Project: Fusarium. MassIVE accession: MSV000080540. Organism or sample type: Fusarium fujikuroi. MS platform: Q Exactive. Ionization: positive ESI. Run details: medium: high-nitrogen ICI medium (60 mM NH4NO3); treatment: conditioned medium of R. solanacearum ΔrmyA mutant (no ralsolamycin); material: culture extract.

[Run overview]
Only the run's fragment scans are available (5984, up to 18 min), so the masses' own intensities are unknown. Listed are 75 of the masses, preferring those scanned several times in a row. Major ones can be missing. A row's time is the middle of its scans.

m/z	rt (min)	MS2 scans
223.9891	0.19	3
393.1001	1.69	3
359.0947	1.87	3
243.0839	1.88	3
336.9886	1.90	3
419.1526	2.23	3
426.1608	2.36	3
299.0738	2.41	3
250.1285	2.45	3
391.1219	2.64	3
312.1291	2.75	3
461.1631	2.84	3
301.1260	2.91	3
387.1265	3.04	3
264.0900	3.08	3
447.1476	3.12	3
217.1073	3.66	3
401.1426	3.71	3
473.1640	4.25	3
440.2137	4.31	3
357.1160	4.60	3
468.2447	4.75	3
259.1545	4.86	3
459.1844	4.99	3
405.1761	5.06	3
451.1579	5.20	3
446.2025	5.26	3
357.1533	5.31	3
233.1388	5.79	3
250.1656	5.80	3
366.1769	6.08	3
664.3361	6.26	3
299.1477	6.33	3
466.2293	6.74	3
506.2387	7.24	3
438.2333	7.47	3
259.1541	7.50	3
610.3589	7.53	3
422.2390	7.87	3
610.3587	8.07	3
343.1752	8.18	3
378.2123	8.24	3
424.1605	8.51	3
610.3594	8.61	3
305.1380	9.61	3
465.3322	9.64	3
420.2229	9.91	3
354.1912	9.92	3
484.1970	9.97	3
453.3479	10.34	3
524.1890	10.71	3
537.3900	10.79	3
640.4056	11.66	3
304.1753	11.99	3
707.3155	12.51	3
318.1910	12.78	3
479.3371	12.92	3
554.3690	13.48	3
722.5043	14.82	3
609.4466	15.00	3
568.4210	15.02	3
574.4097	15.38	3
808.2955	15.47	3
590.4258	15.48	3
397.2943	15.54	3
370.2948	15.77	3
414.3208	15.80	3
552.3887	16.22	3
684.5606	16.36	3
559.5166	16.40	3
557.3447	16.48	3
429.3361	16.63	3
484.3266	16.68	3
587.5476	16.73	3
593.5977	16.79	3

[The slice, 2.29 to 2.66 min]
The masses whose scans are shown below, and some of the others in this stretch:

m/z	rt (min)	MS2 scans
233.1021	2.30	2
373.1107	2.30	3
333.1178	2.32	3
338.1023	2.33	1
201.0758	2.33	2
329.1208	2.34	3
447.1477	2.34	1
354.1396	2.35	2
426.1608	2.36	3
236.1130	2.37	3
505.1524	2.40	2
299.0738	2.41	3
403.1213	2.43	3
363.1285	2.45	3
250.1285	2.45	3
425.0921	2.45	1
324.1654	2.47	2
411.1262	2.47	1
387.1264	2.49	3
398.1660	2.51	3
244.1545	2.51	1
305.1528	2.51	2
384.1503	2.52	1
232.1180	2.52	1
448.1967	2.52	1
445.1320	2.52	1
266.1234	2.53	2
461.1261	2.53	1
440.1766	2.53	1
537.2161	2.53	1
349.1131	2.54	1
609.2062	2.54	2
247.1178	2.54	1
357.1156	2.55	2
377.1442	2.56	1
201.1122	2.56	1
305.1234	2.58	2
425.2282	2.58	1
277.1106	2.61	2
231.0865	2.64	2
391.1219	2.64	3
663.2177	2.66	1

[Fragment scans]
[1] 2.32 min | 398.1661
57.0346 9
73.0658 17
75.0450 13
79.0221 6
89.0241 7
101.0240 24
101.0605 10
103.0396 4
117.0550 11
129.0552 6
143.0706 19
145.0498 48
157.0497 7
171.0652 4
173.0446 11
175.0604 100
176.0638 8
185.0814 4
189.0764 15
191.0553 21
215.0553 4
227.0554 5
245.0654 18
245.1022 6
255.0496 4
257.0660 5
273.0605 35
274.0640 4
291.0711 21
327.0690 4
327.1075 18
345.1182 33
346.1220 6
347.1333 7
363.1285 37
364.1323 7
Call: Ion formula probably C15H28NO11+. This scan alone may not settle the call. (p = 0.74).
Assigned peaks: m/z 57.0346 C3H5O+; m/z 73.0658 C4H9O+; m/z 75.0450 C3H7O2+; m/z 89.0241 C3H5O3+; m/z 101.0240 C4H5O3+; m/z 101.0605 C5H9O2+; m/z 117.0550 C5H9O3+; m/z 129.0552 C6H9O3+; m/z 145.0498 C6H9O4+; m/z 157.0497 C7H9O4+; m/z 171.0652 C8H11O4+; m/z 173.0446 C7H9O5+; m/z 175.0604 C7H11O5+; m/z 189.0764 C8H13O5+; m/z 191.0553 C7H11O6+; m/z 215.0553 C9H11O6+; m/z 245.1022 C11H17O6+; m/z 327.1075 C15H19O8+; m/z 345.1182 C15H21O9+ (2 H2O + NH3 lost); m/z 363.1285 C15H23O10+ (H2O + NH3 lost)

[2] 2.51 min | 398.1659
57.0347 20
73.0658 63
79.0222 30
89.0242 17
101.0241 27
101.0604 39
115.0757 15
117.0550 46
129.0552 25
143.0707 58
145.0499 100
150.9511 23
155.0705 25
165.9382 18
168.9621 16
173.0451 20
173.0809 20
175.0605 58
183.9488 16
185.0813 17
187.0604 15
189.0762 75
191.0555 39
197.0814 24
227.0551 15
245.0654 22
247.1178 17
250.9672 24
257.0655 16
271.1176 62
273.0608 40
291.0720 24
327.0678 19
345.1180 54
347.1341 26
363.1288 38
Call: Ion formula probably C15H28NO11+. (p = 0.75).
Assigned peaks: m/z 57.0347 C3H5O+; m/z 73.0658 C4H9O+; m/z 89.0242 C3H5O3+; m/z 101.0241 C4H5O3+; m/z 101.0604 C5H9O2+; m/z 115.0757 C6H11O2+; m/z 117.0550 C5H9O3+; m/z 129.0552 C6H9O3+; m/z 145.0499 C6H9O4+; m/z 155.0705 C8H11O3+; m/z 173.0451 C7H9O5+; m/z 173.0809 C8H13O4+; m/z 175.0605 C7H11O5+; m/z 185.0813 C9H13O4+; m/z 187.0604 C8H11O5+; m/z 189.0762 C8H13O5+; m/z 191.0555 C7H11O6+; m/z 197.0814 C10H13O4+; m/z 247.1178 C11H19O6+; m/z 271.1176 C13H19O6+; m/z 345.1180 C15H21O9+ (2 H2O + NH3 lost); m/z 363.1288 C15H23O10+ (H2O + NH3 lost)

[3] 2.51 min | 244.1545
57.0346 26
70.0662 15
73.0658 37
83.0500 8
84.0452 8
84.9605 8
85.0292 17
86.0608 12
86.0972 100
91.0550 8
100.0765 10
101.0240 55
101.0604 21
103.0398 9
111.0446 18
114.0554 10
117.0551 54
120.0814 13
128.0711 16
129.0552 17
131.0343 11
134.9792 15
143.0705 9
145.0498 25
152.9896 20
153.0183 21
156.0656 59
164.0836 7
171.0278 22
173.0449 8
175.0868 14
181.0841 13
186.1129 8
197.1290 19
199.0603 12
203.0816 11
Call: Ion formula probably C12H22NO4+. (p = 0.59).
Assigned peaks: m/z 57.0346 C3H5O+; m/z 70.0662 C4H8N+; m/z 73.0658 C4H9O+; m/z 83.0500 C5H7O+; m/z 84.0452 C4H6NO+; m/z 85.0292 C4H5O2+; m/z 86.0608 C4H8NO+; m/z 86.0972 C5H12N+; m/z 91.0550 C7H7+; m/z 100.0765 C5H10NO+; m/z 101.0240 C4H5O3+; m/z 101.0604 C5H9O2+; m/z 103.0398 C4H7O3+; m/z 111.0446 C6H7O2+; m/z 114.0554 C5H8NO2+; m/z 117.0551 C5H9O3+; m/z 120.0814 C8H10N+; m/z 128.0711 C6H10NO2+; m/z 129.0552 C6H9O3+; m/z 131.0343 C5H7O4+; m/z 145.0498 C6H9O4+ (C6H13N lost); m/z 156.0656 C7H10NO3+ (C5H12O lost); m/z 186.1129 C9H16NO3+ (C3H6O lost)

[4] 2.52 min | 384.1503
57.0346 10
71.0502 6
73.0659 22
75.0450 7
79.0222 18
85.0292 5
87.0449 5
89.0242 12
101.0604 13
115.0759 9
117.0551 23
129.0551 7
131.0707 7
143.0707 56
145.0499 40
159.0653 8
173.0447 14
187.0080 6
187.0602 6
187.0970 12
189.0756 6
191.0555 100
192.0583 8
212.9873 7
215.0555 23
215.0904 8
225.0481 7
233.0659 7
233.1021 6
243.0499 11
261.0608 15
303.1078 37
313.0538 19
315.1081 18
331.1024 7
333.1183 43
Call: C14H26NO11+; most likely C14H22O11 as [M+NH4]+. No structure assigned. This scan alone may not settle the call. (p = 0.87).
Assigned peaks: m/z 57.0346 C3H5O+; m/z 71.0502 C4H7O+; m/z 73.0659 C4H9O+; m/z 75.0450 C3H7O2+; m/z 85.0292 C4H5O2+; m/z 87.0449 C4H7O2+; m/z 89.0242 C3H5O3+; m/z 101.0604 C5H9O2+; m/z 115.0759 C6H11O2+; m/z 117.0551 C5H9O3+; m/z 129.0551 C6H9O3+; m/z 131.0707 C6H11O3+; m/z 145.0499 C6H9O4+; m/z 159.0653 C7H11O4+; m/z 173.0447 C7H9O5+; m/z 187.0602 C8H11O5+; m/z 187.0970 C9H15O4+; m/z 189.0756 C8H13O5+; m/z 191.0555 C7H11O6+; m/z 233.0659 C9H13O7+; m/z 233.1021 C10H17O6+; m/z 303.1078 C13H19O8+; m/z 331.1024 C14H19O9+ (2 H2O + NH3 lost)

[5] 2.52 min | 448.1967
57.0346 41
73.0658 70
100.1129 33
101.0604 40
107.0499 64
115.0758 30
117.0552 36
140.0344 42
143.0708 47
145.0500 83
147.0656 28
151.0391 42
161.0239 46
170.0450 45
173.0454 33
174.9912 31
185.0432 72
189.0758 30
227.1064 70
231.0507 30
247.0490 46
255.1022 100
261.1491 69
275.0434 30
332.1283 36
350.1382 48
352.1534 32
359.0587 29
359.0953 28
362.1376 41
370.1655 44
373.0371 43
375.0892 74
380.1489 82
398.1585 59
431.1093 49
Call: Ion formula probably C23H30NO8+. (p = 0.67).
Assigned peaks: m/z 57.0346 C3H5O+; m/z 73.0658 C4H9O+; m/z 100.1129 C6H14N+; m/z 101.0604 C5H9O2+; m/z 107.0499 C7H7O+; m/z 115.0758 C6H11O2+; m/z 117.0552 C5H9O3+; m/z 140.0344 C6H6NO3+; m/z 145.0500 C6H9O4+; m/z 147.0656 C6H11O4+; m/z 151.0391 C8H7O3+; m/z 161.0239 C9H5O3+; m/z 170.0450 C7H8NO4+; m/z 173.0454 C7H9O5+; m/z 189.0758 C8H13O5+; m/z 227.1064 C15H15O2+; m/z 231.0507 C9H11O7+; m/z 247.0490 C12H9NO5+•; m/z 255.1022 C16H15O3+; m/z 261.1491 C16H21O3+; m/z 275.0434 C13H9NO6+•; m/z 332.1283 C21H18NO3+; m/z 350.1382 C21H20NO4+; m/z 362.1376 C19H22O7+•; m/z 370.1655 C21H24NO5+ (C2H6O3 lost); m/z 380.1489 C22H22NO5+

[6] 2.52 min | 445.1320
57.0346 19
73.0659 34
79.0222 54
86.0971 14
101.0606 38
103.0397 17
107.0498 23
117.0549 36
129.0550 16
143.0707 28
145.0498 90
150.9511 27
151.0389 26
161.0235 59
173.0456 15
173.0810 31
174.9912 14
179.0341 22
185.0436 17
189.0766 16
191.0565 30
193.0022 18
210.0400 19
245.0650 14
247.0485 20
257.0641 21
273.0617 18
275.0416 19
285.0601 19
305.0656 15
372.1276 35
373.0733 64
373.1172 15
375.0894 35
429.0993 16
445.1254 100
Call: Low-mass fragments fit 117.0549 C5H9O3+, 103.0397 C4H7O3+, 101.0606 C5H9O2+, 86.0971 C5H12N+, 73.0659 C4H9O+, 57.0346 C3H5O+.

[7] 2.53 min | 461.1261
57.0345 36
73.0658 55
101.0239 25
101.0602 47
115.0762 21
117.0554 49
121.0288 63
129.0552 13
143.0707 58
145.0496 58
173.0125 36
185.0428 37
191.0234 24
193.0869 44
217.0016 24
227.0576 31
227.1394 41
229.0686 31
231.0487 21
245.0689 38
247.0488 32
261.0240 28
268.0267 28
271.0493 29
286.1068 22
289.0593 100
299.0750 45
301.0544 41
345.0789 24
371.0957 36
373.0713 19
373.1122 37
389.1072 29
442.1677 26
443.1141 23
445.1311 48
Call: Mass differences fit C6H10O5 to 299.0750. Low-mass fragments fit 117.0554 C5H9O3+, 115.0762 C6H11O2+, 101.0239 C4H5O3+, 73.0658 C4H9O+, 57.0345 C3H5O+. Formula candidates: C15H29N2O10S2+, score 0.11.

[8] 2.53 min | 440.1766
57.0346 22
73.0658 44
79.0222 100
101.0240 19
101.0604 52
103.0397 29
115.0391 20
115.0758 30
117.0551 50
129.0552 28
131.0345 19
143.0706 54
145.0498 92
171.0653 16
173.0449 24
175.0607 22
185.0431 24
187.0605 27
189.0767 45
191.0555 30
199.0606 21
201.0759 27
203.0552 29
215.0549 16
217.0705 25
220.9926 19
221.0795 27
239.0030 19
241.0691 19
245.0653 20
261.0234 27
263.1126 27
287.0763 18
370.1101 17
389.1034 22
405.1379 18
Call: Low-mass fragments fit 117.0551 C5H9O3+, 115.0391 C5H7O3+, 103.0397 C4H7O3+, 101.0604 C5H9O2+, 101.0240 C4H5O3+, 73.0658 C4H9O+, 57.0346 C3H5O+.

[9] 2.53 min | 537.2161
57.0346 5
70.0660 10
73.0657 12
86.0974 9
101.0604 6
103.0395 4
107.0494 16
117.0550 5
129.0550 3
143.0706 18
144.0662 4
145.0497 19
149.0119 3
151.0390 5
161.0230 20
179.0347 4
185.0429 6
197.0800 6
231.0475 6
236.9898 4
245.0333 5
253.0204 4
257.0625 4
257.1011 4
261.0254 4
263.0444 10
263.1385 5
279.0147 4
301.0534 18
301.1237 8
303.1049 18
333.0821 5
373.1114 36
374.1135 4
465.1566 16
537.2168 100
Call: Low-mass fragments fit 144.0662 C6H10NO3+, 117.0550 C5H9O3+, 103.0395 C4H7O3+, 101.0604 C5H9O2+, 86.0974 C5H12N+, 73.0657 C4H9O+, 70.0660 C4H8N+, 57.0346 C3H5O+.

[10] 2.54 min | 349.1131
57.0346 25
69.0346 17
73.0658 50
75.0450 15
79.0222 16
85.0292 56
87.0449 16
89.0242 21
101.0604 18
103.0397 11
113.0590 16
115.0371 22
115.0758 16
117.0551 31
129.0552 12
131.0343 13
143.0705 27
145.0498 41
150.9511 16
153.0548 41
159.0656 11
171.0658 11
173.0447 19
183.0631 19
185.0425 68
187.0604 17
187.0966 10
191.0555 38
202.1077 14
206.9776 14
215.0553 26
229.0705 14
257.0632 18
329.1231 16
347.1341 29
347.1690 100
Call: Mass differences fit C6H10O5 to 187.0604. Low-mass fragments fit 117.0551 C5H9O3+, 103.0397 C4H7O3+, 101.0604 C5H9O2+, 89.0242 C3H5O3+, 87.0449 C4H7O2+, 85.0292 C4H5O2+, 75.0450 C3H7O2+, 73.0658 C4H9O+, 69.0346 C4H5O+, 57.0346 C3H5O+.

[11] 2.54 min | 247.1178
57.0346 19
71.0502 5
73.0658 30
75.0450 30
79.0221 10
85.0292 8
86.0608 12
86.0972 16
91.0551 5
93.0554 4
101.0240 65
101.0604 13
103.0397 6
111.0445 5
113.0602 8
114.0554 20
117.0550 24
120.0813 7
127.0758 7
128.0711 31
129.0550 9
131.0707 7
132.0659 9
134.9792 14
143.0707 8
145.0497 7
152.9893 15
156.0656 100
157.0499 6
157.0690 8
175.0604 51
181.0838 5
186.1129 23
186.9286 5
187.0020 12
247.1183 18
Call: Mass differences fit C6H10O4 to 101.0604. Low-mass fragments fit 120.0813 C8H10N+, 117.0550 C5H9O3+, 114.0554 C5H8NO2+, 103.0397 C4H7O3+, 101.0604 C5H9O2+, 101.0240 C4H5O3+, 86.0972 C5H12N+, 86.0608 C4H8NO+, 85.0292 C4H5O2+, 75.0450 C3H7O2+, 73.0658 C4H9O+, 57.0346 C3H5O+.

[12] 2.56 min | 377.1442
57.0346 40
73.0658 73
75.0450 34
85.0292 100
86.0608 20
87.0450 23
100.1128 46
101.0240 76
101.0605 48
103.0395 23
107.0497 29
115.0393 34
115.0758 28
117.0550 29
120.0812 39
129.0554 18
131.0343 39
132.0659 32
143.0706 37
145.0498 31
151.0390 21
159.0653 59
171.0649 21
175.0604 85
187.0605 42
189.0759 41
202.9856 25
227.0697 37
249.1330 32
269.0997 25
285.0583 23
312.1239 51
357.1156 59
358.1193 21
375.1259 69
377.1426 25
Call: Low-mass fragments fit 132.0659 C5H10NO3+, 129.0554 C6H9O3+, 120.0812 C8H10N+, 117.0550 C5H9O3+, 115.0393 C5H7O3+, 103.0395 C4H7O3+, 101.0605 C5H9O2+, 101.0240 C4H5O3+, 100.1128 C6H14N+, 87.0450 C4H7O2+, 86.0608 C4H8NO+, 85.0292 C4H5O2+, 75.0450 C3H7O2+, 73.0658 C4H9O+, 57.0346 C3H5O+.

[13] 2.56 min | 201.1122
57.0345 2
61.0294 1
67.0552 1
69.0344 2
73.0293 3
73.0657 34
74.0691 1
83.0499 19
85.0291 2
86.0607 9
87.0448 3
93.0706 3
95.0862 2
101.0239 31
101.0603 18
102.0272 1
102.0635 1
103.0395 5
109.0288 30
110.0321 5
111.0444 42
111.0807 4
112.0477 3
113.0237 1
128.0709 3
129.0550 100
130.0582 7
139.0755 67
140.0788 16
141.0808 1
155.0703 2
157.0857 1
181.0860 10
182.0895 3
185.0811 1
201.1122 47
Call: Ion formula C10H17O4+; adduct and structure open. (p = 0.97).
Assigned peaks: m/z 73.0657 C4H9O+; m/z 83.0499 C5H7O+; m/z 101.0239 C4H5O3+; m/z 101.0603 C5H9O2+; m/z 103.0395 C4H7O3+ (C6H10O lost); m/z 109.0288 C6H5O2+; m/z 111.0444 C6H7O2+ (C4H10O2 lost); m/z 129.0550 C6H9O3+ (C4H8O lost); m/z 139.0755 C8H11O2+ (C2H6O2 lost); m/z 201.1122 C10H17O4+ (precursor)
Ranked candidates for C10H16O4 [M+H]+: 1,6-dioxacyclododecane-7,12-dione, O=C1CCCCC(=O)OCCCCO1: 10%; none of these: 90%

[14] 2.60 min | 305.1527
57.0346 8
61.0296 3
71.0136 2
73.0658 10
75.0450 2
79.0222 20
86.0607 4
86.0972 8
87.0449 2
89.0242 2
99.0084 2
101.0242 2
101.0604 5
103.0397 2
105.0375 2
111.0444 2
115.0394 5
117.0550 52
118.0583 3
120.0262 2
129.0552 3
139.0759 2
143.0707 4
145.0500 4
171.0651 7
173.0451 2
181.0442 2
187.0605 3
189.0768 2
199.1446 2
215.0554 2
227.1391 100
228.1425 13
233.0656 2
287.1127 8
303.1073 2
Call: Low-mass fragments fit 117.0550 C5H9O3+, 86.0972 C5H12N+, 73.0658 C4H9O+, 57.0346 C3H5O+. Formula candidates: C13H25N2O4S+, score 0.32.

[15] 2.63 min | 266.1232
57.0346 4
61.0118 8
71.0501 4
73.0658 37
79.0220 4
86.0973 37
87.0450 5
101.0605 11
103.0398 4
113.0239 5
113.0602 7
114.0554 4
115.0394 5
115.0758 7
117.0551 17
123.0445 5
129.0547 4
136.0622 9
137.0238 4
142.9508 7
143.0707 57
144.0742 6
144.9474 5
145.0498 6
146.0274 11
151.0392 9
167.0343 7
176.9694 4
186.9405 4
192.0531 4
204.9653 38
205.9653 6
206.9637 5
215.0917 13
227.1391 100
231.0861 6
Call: Ion formula probably C10H20NO7+. Another ion of the same compound would help confirm this.

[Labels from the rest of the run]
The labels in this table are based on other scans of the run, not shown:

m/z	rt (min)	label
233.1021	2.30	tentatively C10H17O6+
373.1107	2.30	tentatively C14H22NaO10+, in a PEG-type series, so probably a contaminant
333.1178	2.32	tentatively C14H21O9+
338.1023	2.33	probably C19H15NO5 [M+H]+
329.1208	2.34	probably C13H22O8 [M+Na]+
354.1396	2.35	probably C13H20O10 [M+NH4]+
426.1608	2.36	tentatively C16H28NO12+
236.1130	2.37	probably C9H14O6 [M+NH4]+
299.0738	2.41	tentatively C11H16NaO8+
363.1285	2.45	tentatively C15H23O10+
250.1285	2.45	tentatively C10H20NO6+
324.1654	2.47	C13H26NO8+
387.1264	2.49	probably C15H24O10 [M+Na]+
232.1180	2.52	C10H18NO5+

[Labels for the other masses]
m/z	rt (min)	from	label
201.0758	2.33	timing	probably [M+H-H2O]+ of the molecule that gives 236.1130 (C9H14O6)
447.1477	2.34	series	likely an ethoxylated polymer, one of a series with steps of C2H4O
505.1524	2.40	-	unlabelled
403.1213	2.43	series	likely an ethoxylated polymer, one of a series with steps of C2H4O
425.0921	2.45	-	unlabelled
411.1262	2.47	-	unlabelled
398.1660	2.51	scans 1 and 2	tentatively C15H28NO11+
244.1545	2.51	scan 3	tentatively C12H22NO4+
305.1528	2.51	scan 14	unlabelled
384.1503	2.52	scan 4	probably C14H22O11 [M+NH4]+
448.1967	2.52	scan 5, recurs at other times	tentatively C23H30NO8+ (perhaps background, or a peak's tail)
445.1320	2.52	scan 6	unlabelled
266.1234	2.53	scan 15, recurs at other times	tentatively C10H20NO7+ (perhaps background, or a peak's tail)
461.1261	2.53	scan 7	unlabelled
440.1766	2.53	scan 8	unlabelled
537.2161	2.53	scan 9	unlabelled
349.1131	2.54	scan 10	unlabelled
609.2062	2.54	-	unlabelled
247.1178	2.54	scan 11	unlabelled
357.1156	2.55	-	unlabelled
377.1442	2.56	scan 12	unlabelled
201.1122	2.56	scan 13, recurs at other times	C10H17O4+ (perhaps background, or a peak's tail)
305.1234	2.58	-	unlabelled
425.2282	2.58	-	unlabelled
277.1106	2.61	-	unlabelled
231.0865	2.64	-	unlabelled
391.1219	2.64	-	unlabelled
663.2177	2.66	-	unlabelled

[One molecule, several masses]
- At 2.37 min, 2 masses probably come from one molecule, C9H14O6: 236.1130 [M+NH4]+ and 201.0758 [M+H-H2O]+.